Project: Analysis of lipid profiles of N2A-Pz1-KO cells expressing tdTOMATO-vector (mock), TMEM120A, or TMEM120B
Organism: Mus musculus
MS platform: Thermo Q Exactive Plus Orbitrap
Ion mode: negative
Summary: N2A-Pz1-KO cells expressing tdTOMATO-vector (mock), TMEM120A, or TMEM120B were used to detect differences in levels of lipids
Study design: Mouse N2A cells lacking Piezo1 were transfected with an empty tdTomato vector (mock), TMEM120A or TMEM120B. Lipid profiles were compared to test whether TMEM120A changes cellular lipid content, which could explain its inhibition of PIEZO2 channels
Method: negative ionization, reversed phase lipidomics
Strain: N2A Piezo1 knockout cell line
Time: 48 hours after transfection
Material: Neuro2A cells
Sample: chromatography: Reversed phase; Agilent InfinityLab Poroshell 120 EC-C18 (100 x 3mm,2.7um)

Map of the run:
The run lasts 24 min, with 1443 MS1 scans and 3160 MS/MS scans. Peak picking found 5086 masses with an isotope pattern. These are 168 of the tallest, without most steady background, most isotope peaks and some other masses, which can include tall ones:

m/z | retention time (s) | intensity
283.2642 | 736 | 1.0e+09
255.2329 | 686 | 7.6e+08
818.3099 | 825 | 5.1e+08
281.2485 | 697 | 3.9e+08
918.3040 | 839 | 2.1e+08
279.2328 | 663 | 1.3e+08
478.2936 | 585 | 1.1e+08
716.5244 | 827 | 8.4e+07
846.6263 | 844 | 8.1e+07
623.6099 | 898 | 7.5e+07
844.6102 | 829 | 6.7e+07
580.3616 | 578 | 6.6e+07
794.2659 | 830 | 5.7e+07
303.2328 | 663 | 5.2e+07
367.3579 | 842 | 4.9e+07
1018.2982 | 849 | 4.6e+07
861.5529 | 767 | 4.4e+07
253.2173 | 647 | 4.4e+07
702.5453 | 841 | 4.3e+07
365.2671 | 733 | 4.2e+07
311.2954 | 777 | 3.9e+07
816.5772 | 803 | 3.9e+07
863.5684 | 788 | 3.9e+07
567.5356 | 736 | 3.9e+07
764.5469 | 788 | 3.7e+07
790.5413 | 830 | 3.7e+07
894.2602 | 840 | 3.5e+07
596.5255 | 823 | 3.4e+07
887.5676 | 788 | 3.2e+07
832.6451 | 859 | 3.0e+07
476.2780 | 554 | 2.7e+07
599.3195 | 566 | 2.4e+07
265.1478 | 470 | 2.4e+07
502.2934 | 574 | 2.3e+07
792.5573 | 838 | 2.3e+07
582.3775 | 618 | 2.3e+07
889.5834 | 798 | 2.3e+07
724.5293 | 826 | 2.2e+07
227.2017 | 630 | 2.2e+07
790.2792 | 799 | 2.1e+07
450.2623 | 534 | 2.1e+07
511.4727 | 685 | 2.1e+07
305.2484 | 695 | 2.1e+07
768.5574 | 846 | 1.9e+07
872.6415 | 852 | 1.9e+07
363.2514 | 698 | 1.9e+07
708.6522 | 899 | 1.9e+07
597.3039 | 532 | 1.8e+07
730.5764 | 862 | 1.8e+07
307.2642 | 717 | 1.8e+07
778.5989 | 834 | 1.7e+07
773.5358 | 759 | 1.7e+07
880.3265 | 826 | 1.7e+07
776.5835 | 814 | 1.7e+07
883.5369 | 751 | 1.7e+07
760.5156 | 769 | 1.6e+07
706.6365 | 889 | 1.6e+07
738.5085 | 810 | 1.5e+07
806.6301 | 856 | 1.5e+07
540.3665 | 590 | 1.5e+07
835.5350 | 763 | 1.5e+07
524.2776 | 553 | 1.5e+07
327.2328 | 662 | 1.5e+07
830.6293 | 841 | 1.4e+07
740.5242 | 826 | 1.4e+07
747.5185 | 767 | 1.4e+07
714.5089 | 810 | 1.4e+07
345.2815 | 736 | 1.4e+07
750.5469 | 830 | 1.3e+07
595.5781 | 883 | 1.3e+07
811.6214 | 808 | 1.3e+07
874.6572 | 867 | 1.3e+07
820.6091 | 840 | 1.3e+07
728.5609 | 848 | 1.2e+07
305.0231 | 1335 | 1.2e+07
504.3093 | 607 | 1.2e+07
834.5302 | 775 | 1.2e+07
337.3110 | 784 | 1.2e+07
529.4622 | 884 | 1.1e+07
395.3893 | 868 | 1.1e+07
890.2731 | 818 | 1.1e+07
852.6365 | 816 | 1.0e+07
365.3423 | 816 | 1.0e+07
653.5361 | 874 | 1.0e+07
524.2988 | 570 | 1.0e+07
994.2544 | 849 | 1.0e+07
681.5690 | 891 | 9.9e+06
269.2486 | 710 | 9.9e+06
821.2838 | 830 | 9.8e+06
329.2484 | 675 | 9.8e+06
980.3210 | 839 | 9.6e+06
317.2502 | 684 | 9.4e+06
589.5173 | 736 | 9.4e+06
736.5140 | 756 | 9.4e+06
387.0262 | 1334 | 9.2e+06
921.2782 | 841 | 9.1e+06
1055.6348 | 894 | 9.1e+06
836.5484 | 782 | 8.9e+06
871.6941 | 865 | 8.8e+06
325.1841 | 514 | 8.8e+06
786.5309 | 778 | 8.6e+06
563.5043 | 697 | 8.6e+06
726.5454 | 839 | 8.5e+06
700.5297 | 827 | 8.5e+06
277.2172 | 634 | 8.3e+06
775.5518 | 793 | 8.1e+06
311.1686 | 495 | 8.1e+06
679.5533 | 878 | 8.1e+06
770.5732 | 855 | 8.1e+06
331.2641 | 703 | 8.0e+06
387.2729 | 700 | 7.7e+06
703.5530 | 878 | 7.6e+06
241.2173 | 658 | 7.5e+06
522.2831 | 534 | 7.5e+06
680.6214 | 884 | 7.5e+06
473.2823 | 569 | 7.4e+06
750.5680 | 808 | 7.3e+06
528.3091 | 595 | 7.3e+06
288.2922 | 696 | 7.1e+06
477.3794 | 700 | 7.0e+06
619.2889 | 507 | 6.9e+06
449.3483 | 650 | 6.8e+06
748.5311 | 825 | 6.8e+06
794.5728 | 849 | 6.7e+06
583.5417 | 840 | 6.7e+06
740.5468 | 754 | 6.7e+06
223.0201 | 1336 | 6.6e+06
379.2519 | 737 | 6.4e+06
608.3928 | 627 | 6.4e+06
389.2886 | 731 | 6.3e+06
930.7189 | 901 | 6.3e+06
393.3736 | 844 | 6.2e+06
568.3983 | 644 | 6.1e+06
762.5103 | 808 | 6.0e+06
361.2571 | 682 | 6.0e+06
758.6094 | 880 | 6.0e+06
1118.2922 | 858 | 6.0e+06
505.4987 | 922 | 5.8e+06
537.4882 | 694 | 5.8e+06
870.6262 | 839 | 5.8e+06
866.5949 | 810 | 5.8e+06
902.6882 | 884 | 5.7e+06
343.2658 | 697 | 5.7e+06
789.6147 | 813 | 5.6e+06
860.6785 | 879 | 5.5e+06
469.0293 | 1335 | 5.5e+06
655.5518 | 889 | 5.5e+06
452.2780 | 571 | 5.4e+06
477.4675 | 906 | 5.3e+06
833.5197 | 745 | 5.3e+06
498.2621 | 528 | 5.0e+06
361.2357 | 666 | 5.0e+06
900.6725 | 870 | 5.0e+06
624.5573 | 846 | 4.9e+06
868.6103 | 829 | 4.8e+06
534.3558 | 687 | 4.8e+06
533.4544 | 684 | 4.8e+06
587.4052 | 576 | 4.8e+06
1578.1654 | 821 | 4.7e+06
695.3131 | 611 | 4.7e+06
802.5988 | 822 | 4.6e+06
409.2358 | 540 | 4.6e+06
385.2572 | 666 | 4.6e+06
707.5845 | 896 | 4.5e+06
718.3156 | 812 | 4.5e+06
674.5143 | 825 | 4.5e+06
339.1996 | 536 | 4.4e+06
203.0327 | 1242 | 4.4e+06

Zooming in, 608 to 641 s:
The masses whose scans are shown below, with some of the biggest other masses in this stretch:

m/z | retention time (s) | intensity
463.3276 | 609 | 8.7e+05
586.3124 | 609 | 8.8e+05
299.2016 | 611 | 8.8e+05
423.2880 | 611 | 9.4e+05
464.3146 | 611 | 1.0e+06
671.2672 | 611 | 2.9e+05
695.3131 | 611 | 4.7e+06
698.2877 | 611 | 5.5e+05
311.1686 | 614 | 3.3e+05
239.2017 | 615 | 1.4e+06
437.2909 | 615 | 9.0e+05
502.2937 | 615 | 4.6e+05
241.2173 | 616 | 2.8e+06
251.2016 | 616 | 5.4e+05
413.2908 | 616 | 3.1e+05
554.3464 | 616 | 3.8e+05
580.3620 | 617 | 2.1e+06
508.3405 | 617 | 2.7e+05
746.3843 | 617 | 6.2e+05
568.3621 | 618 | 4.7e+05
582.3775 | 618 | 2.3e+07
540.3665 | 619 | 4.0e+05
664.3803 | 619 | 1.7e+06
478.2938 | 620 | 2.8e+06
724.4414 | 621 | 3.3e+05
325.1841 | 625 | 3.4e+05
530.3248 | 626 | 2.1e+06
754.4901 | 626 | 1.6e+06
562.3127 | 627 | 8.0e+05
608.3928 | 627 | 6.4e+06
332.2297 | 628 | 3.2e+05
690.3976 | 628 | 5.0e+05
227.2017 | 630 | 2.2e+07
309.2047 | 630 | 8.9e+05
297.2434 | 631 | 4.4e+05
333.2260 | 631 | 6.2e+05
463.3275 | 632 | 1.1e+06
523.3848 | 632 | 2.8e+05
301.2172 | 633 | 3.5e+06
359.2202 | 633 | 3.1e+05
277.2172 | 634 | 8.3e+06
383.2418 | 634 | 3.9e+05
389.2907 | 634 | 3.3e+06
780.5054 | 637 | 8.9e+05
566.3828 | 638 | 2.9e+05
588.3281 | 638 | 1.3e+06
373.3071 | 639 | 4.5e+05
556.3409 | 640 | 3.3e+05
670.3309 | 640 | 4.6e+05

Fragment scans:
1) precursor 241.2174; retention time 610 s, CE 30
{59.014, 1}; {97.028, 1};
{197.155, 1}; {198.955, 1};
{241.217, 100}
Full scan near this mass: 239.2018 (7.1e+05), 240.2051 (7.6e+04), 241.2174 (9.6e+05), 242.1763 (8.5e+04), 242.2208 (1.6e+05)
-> Assigned ions: 197.155 C12H21O2-, 59.014 C2H3O2-. Ion C15H29O2-, likely [M-H]- of C15H30O2; structure open. Estimated probability 0.75.

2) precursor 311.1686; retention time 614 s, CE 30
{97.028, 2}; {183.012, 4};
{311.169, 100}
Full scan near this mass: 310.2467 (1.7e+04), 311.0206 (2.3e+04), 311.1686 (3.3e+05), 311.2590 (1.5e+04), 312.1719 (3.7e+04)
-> Tentatively 4-undecan-3-ylbenzenesulfonic acid, CCCCCCCCC(CC)c1ccc(S(=O)(=O)O)cc1 or a related isomer (C17H28O3S, [M-H]-). Estimated probability 0.51.
Chance of each structure for C17H28O3S [M-H]-: 4-undecan-3-ylbenzenesulfonic acid, CCCCCCCCC(CC)c1ccc(S(=O)(=O)O)cc1, p=0.07; 4-undecan-2-ylbenzenesulfonic acid, CCCCCCCCCC(C)c1ccc(S(=O)(=O)O)cc1, p=0.06; C11-LAS, CCCCCCC(CCCC)c1ccc(S(=O)(=O)O)cc1, p=0.03; none of these, p=0.84

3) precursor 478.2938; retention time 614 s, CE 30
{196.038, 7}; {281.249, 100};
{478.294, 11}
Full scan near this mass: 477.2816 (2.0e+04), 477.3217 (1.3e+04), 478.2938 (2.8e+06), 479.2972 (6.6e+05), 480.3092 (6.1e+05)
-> [M-H]- of LPE 18:1, C23H46NO7P (rule-based lipid annotation). The chain is known only by its carbons and double bonds.

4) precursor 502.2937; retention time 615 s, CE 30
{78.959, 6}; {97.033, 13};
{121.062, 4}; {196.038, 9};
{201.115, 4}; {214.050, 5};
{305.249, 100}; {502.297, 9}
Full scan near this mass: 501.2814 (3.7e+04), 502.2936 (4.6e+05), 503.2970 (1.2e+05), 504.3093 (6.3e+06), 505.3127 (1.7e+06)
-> Lipid: LPE 20:3 (C25H46NO7P, [M-H]-).

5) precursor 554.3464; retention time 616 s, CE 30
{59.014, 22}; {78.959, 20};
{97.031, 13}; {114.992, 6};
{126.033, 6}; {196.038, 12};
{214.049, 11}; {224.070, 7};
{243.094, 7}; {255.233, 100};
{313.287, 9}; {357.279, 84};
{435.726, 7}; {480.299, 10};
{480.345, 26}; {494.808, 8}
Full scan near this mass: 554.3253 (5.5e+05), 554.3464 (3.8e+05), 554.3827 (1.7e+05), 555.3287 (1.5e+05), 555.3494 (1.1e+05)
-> Ion formula probably C26H53NO9P-. Estimated probability 0.66. The spectrum may be mixed.

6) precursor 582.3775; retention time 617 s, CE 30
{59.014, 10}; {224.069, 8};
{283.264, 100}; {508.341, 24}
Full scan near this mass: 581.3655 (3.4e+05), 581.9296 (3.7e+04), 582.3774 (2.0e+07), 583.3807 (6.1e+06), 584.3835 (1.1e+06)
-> Assigned ions: 508.341 C25H51NO7P-, 283.264 C18H35O2-. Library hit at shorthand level: LPC 18:0 | C26H54NO7P | [M+CH3COO]-.

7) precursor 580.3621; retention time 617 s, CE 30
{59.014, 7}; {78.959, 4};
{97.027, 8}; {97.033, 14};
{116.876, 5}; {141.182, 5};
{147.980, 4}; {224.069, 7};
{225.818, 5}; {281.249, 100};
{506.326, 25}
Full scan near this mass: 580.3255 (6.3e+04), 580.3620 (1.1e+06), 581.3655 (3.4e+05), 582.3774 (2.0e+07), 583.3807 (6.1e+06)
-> A weak lead: LPC 18:1, C26H52NO7P, [M+CH3COO]-. Estimated probability 0.56.

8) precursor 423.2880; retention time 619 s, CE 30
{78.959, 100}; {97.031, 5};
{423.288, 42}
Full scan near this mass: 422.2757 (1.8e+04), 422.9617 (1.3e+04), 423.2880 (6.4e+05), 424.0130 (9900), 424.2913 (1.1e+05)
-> Ion formula probably C21H44O6P-. Estimated probability 0.72.

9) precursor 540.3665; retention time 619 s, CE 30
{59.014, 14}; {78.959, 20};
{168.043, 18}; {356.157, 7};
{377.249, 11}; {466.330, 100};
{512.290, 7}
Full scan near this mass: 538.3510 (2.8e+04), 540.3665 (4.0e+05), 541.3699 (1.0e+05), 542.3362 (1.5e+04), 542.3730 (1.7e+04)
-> A weak lead: PC O-16:0, C24H52NO6P, [M+CH3COO]-. Estimated probability 0.61.

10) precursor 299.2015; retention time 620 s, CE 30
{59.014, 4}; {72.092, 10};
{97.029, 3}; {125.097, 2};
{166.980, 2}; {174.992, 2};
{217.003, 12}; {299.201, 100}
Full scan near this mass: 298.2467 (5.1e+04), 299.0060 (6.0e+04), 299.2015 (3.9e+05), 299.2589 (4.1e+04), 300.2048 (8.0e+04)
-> Fragments: 125.097 C8H13O-, 97.029 C5H5O2-, 59.014 C2H3O2-. Ion formula probably C20H27O2-.

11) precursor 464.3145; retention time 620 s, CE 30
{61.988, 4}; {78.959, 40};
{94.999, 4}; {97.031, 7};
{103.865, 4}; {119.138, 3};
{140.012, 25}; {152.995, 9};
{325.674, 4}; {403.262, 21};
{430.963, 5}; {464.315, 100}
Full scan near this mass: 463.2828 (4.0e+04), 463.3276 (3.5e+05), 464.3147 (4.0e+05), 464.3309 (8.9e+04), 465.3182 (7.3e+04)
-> Assigned ions: 140.012 C2H7NO4P-, 78.959 O3P-. Probably LPE O-18:1, C23H48NO6P, as [M-H]-. Estimated probability 0.77.

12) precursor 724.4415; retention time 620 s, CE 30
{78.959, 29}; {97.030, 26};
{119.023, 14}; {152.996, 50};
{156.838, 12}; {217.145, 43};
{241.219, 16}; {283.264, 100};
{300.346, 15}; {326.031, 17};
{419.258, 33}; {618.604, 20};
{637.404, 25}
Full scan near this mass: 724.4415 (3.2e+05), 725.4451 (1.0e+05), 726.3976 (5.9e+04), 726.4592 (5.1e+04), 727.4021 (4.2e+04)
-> Probably PS 28:0, C34H66NO10P, as [M+HCOO]-. Estimated probability 0.80.

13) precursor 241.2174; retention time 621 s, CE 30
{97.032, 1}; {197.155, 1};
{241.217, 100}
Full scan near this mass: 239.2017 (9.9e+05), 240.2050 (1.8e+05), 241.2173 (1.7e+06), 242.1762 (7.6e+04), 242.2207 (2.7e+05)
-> The ion is C15H29O2-. Estimated probability 0.97.

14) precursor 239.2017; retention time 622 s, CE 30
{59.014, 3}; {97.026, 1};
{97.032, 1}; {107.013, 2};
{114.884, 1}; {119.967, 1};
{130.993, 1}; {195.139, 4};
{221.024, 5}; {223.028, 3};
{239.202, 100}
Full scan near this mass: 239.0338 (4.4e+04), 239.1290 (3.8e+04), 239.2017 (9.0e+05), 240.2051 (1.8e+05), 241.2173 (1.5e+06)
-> Peaks explained: 195.139 C12H19O2-, 59.014 C2H3O2-. Ion C15H27O2-, likely [M-H]- of C15H28O2; structure open.

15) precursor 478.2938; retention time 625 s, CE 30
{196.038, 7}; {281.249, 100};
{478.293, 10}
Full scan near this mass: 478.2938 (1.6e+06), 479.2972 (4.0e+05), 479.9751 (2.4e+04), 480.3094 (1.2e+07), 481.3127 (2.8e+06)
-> Assigned ions: 281.249 C18H33O2-, 196.038 C5H11NO5P-. Fragments are those of a lysophosphatidylethanolamine. Mass fits LPE 18:1, C23H46NO7P, as [M-H]-.

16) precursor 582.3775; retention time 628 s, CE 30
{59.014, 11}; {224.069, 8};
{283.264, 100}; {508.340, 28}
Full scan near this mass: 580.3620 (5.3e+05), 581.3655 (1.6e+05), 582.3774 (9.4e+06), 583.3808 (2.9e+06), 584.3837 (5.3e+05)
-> Losses: C3H6O2 (methyl acetate or propionic acid) to 508.340. Diagnostic: 283.264 fatty acyl carboxylate 18:0. C26H54NO7P, seen as [M+CH3COO]-: LPC 18:0.

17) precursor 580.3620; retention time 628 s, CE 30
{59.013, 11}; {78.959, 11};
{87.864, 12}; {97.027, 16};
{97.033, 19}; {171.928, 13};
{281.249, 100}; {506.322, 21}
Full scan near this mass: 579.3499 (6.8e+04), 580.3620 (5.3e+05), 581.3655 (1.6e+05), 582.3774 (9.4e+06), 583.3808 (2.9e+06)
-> The ion is C28H55NO9P-. Estimated probability 0.98.

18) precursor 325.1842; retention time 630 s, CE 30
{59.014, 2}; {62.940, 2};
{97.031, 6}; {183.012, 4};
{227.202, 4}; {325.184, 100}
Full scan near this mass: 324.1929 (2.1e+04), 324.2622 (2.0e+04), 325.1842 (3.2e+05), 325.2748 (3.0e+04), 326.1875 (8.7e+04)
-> Ion formula probably C18H29O3S-. The call may need more than this one scan. Estimated probability 0.67.

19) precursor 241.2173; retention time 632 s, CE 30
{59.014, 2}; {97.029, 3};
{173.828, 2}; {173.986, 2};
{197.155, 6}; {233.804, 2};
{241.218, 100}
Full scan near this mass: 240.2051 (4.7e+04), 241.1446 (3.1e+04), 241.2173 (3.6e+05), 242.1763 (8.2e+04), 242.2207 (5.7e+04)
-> The ion is C15H29O2-.

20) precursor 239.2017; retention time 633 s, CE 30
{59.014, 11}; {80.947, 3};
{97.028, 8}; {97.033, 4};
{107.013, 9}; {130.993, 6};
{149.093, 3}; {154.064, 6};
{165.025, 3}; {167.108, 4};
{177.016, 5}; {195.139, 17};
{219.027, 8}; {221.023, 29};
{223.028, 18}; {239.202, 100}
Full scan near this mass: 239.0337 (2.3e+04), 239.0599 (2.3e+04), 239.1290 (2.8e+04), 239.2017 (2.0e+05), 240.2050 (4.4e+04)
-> Fragments: 195.139 C12H19O2-, 167.108 C10H15O2-, 59.014 C2H3O2-. Ion C15H27O2-, likely [M-H]- of C15H28O2; structure open.

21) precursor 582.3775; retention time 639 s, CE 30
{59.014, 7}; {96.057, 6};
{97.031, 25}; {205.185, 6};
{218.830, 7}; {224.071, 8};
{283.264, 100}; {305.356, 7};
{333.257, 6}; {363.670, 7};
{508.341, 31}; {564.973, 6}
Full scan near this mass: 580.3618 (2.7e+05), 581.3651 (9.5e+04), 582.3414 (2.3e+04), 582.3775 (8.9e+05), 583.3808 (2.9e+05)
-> A weak lead: LPC 18:0, C26H54NO7P, [M+CH3COO]-. Estimated probability 0.59.

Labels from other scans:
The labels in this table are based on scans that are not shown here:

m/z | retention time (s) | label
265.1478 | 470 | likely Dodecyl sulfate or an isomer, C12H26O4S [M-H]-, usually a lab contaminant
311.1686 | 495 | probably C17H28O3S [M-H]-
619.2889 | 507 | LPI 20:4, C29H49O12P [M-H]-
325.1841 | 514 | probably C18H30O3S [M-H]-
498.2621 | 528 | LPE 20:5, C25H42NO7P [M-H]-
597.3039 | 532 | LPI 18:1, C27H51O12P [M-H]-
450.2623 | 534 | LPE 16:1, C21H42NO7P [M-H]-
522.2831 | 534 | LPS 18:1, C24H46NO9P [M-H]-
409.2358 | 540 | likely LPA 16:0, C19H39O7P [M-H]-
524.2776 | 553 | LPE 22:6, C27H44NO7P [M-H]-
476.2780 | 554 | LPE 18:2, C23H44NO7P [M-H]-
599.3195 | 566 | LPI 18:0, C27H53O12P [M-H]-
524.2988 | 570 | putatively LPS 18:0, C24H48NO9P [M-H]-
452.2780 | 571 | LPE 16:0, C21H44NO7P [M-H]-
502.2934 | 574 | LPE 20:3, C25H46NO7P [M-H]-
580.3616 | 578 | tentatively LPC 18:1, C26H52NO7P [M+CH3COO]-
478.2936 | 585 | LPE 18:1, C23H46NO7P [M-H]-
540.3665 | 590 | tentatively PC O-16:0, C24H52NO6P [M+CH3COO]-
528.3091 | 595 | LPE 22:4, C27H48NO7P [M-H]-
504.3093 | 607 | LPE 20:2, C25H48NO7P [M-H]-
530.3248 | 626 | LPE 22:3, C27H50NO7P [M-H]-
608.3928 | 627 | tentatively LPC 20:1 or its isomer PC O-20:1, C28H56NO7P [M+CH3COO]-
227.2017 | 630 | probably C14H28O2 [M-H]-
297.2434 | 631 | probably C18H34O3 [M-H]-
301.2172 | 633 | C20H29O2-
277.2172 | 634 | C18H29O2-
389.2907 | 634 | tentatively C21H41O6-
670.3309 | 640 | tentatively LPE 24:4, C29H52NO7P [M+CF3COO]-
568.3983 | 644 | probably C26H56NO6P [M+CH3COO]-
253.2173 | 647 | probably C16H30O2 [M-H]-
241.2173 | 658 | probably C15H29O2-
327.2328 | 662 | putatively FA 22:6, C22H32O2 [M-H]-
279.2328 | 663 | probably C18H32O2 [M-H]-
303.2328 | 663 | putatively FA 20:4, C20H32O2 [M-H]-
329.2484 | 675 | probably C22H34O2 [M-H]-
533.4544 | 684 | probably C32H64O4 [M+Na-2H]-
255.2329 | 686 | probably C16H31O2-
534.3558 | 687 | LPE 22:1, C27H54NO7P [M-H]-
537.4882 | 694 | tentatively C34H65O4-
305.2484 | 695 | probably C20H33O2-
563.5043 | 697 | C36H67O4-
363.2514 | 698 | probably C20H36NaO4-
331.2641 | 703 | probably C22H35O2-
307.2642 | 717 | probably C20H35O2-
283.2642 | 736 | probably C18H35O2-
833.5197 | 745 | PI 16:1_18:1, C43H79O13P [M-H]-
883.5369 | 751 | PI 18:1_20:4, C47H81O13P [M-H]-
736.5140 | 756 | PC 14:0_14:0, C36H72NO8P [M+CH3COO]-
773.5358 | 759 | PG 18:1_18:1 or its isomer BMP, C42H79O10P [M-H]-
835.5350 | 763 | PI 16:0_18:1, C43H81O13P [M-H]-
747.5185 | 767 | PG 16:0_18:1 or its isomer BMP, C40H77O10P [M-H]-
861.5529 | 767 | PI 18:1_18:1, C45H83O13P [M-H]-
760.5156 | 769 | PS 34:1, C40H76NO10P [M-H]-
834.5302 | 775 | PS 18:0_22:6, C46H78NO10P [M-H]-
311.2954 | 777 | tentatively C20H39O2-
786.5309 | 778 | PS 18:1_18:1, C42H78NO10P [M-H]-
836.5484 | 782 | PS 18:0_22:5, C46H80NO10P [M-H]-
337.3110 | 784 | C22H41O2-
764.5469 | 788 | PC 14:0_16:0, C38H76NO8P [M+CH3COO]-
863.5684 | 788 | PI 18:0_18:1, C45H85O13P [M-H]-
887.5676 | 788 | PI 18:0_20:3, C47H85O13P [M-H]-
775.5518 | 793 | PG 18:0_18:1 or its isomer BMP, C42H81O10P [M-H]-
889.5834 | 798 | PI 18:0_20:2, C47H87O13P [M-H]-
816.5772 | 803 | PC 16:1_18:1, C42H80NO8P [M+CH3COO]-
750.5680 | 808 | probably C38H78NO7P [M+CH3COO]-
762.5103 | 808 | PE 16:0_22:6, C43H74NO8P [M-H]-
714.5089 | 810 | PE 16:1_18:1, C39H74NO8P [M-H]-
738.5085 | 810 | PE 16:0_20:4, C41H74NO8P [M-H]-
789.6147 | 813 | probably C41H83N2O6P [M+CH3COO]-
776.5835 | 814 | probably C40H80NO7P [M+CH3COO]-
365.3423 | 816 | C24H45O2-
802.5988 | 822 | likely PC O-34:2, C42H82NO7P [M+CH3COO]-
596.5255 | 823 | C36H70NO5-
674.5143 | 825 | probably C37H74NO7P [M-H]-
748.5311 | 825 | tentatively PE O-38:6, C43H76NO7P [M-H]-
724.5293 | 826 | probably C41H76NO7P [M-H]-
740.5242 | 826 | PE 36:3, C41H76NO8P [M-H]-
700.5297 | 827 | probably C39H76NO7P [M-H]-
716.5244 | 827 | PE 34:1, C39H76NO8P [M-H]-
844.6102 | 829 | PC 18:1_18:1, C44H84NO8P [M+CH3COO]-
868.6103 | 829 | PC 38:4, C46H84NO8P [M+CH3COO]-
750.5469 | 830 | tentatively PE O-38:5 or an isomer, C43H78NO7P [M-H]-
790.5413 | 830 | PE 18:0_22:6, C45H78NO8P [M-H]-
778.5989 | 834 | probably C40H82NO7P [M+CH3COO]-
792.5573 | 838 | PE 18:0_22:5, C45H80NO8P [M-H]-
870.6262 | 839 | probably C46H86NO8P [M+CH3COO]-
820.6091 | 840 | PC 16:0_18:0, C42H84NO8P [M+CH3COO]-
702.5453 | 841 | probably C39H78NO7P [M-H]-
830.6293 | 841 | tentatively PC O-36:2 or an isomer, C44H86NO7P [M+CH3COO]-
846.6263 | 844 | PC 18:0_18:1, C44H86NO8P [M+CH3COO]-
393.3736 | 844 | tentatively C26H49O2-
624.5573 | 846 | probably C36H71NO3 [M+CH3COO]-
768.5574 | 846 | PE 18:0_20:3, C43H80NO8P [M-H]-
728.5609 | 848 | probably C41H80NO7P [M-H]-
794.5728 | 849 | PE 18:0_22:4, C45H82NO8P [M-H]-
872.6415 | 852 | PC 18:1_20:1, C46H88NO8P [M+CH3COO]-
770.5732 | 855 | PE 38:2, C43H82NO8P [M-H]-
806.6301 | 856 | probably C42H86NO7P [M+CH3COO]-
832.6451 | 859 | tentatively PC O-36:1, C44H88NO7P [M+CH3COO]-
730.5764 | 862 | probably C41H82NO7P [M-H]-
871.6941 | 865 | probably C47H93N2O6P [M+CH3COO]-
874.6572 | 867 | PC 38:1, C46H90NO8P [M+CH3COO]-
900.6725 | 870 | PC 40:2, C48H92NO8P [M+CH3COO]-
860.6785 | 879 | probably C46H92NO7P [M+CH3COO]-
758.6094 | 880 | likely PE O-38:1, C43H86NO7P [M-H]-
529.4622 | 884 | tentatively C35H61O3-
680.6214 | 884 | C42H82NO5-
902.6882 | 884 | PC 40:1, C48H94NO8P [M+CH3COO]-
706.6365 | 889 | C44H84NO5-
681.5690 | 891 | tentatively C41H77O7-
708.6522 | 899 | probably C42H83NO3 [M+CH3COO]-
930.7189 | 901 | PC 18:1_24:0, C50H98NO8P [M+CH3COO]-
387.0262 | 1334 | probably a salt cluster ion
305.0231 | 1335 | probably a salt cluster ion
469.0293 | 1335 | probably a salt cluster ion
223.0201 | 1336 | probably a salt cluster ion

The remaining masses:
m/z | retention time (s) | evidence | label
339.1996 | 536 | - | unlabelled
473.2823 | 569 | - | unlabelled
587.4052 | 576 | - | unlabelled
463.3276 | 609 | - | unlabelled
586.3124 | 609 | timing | probably [M-H+CH3COONa]- of the molecule that gives 504.3093 (LPE 20:2)
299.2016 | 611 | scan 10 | tentatively C20H27O2-
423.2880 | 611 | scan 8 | tentatively C21H44O6P-
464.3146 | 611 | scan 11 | likely LPE O-18:1, C23H48NO6P [M-H]-
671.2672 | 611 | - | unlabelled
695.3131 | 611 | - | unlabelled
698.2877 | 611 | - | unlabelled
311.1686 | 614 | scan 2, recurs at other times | tentatively 4-undecan-3-ylbenzenesulfonic acid or an isomer, C17H28O3S [M-H]-, usually a lab contaminant (perhaps background, or a peak's tail)
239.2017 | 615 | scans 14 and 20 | probably C15H28O2 [M-H]-
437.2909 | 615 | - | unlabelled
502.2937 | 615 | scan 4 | LPE 20:3, C25H46NO7P [M-H]-
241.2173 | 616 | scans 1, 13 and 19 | probably C15H30O2 [M-H]-
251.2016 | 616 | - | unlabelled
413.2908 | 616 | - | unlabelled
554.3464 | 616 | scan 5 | tentatively C26H53NO9P- (the spectrum may be mixed)
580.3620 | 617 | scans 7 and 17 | tentatively LPC 18:1, C26H52NO7P [M+CH3COO]-
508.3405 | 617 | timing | probably an in-source fragment of the molecule that gives 582.3775 (putatively LPC 18:0)
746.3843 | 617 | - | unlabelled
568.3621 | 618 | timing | probably [M+HCOO]- of the molecule that gives 582.3775 (putatively LPC 18:0)
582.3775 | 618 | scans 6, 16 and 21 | putatively LPC 18:0, C26H54NO7P [M+CH3COO]-
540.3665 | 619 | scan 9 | tentatively PC O-16:0, C24H52NO6P [M+CH3COO]-
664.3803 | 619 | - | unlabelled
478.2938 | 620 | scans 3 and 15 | LPE 18:1, C23H46NO7P [M-H]-
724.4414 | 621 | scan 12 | likely PS 28:0, C34H66NO10P [M+HCOO]-
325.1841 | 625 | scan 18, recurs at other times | tentatively C18H29O3S- (perhaps background, or a peak's tail)
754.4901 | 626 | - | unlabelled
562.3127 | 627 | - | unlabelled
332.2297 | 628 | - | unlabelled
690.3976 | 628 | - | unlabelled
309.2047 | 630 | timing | probably [M-H+CH3COONa]- of the molecule that gives 227.2017 (C14H28O2)
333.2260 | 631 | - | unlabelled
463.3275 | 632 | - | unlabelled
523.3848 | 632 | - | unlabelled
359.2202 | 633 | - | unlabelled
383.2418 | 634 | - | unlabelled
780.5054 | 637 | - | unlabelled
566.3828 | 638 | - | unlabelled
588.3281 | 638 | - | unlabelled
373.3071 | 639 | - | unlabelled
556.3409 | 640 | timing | probably [M-H]- of the molecule that gives 670.3309 (tentatively LPE 24:4)
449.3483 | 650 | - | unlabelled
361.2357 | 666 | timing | probably [M-H+CH3COONa]- of the molecule that gives 279.2328 (C18H32O2)
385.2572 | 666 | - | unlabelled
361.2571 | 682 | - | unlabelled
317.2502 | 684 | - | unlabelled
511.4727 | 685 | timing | probably [M-H]- of the molecule that gives 533.4544 (C32H64O4)
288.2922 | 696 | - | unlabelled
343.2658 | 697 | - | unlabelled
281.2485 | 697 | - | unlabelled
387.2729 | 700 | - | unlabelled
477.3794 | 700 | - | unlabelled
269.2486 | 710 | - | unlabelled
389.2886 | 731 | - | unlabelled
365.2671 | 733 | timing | probably [M-H+CH3COONa]- of the molecule that gives 283.2642 (C18H36O2)
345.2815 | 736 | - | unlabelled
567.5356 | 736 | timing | probably [2M-H]- of the molecule that gives 283.2642 (C18H36O2)
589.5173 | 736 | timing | probably [2M+Na-2H]- of the molecule that gives 283.2642 (C18H36O2)
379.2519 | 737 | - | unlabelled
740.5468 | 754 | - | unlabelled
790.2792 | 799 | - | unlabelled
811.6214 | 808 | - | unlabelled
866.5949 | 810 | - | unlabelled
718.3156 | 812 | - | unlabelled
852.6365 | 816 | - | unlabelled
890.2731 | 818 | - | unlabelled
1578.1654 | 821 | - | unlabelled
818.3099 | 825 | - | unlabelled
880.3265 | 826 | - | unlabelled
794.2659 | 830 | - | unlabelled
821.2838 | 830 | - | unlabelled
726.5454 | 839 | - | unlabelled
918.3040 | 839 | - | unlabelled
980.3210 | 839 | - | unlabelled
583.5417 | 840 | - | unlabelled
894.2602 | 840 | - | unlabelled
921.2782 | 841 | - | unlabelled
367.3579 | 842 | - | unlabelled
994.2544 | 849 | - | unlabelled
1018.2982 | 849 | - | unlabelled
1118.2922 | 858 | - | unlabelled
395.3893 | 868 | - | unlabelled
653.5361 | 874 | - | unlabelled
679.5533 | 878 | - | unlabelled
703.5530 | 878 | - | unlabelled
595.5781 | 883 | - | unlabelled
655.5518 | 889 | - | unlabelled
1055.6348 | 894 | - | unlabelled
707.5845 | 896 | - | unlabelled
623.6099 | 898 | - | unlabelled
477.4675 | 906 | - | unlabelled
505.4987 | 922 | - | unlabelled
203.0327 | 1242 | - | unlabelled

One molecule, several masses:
- At 607 s, 2 masses probably come from one molecule, LPE 20:2 (C25H48NO7P): 504.3093 [M-H]- and 586.3124 [M-H+CH3COONa]-.
- At 618 s, 3 masses probably come from one molecule, putatively LPC 18:0 (C26H54NO7P): 582.3775 [M+CH3COO]-, 568.3621 [M+HCOO]- and 508.3405 fragment.
- At 630 s, 2 masses probably come from one molecule, C14H28O2: 227.2017 [M-H]- and 309.2047 [M-H+CH3COONa]-.
- At 640 s, 2 masses probably come from one molecule, tentatively LPE 24:4 (C29H52NO7P): 670.3309 [M+CF3COO]- and 556.3409 [M-H]-.
- At 663 s, 2 masses probably come from one molecule, C18H32O2: 279.2328 [M-H]- and 361.2357 [M-H+CH3COONa]-.
- At 684 s, 2 masses probably come from one molecule, C32H64O4: 533.4544 [M+Na-2H]- and 511.4727 [M-H]-.
- At 736 s, 4 masses probably come from one molecule, C18H36O2: 283.2642 [M-H]-, 365.2671 [M-H+CH3COONa]-, 567.5356 [2M-H]- and 589.5173 [2M+Na-2H]-.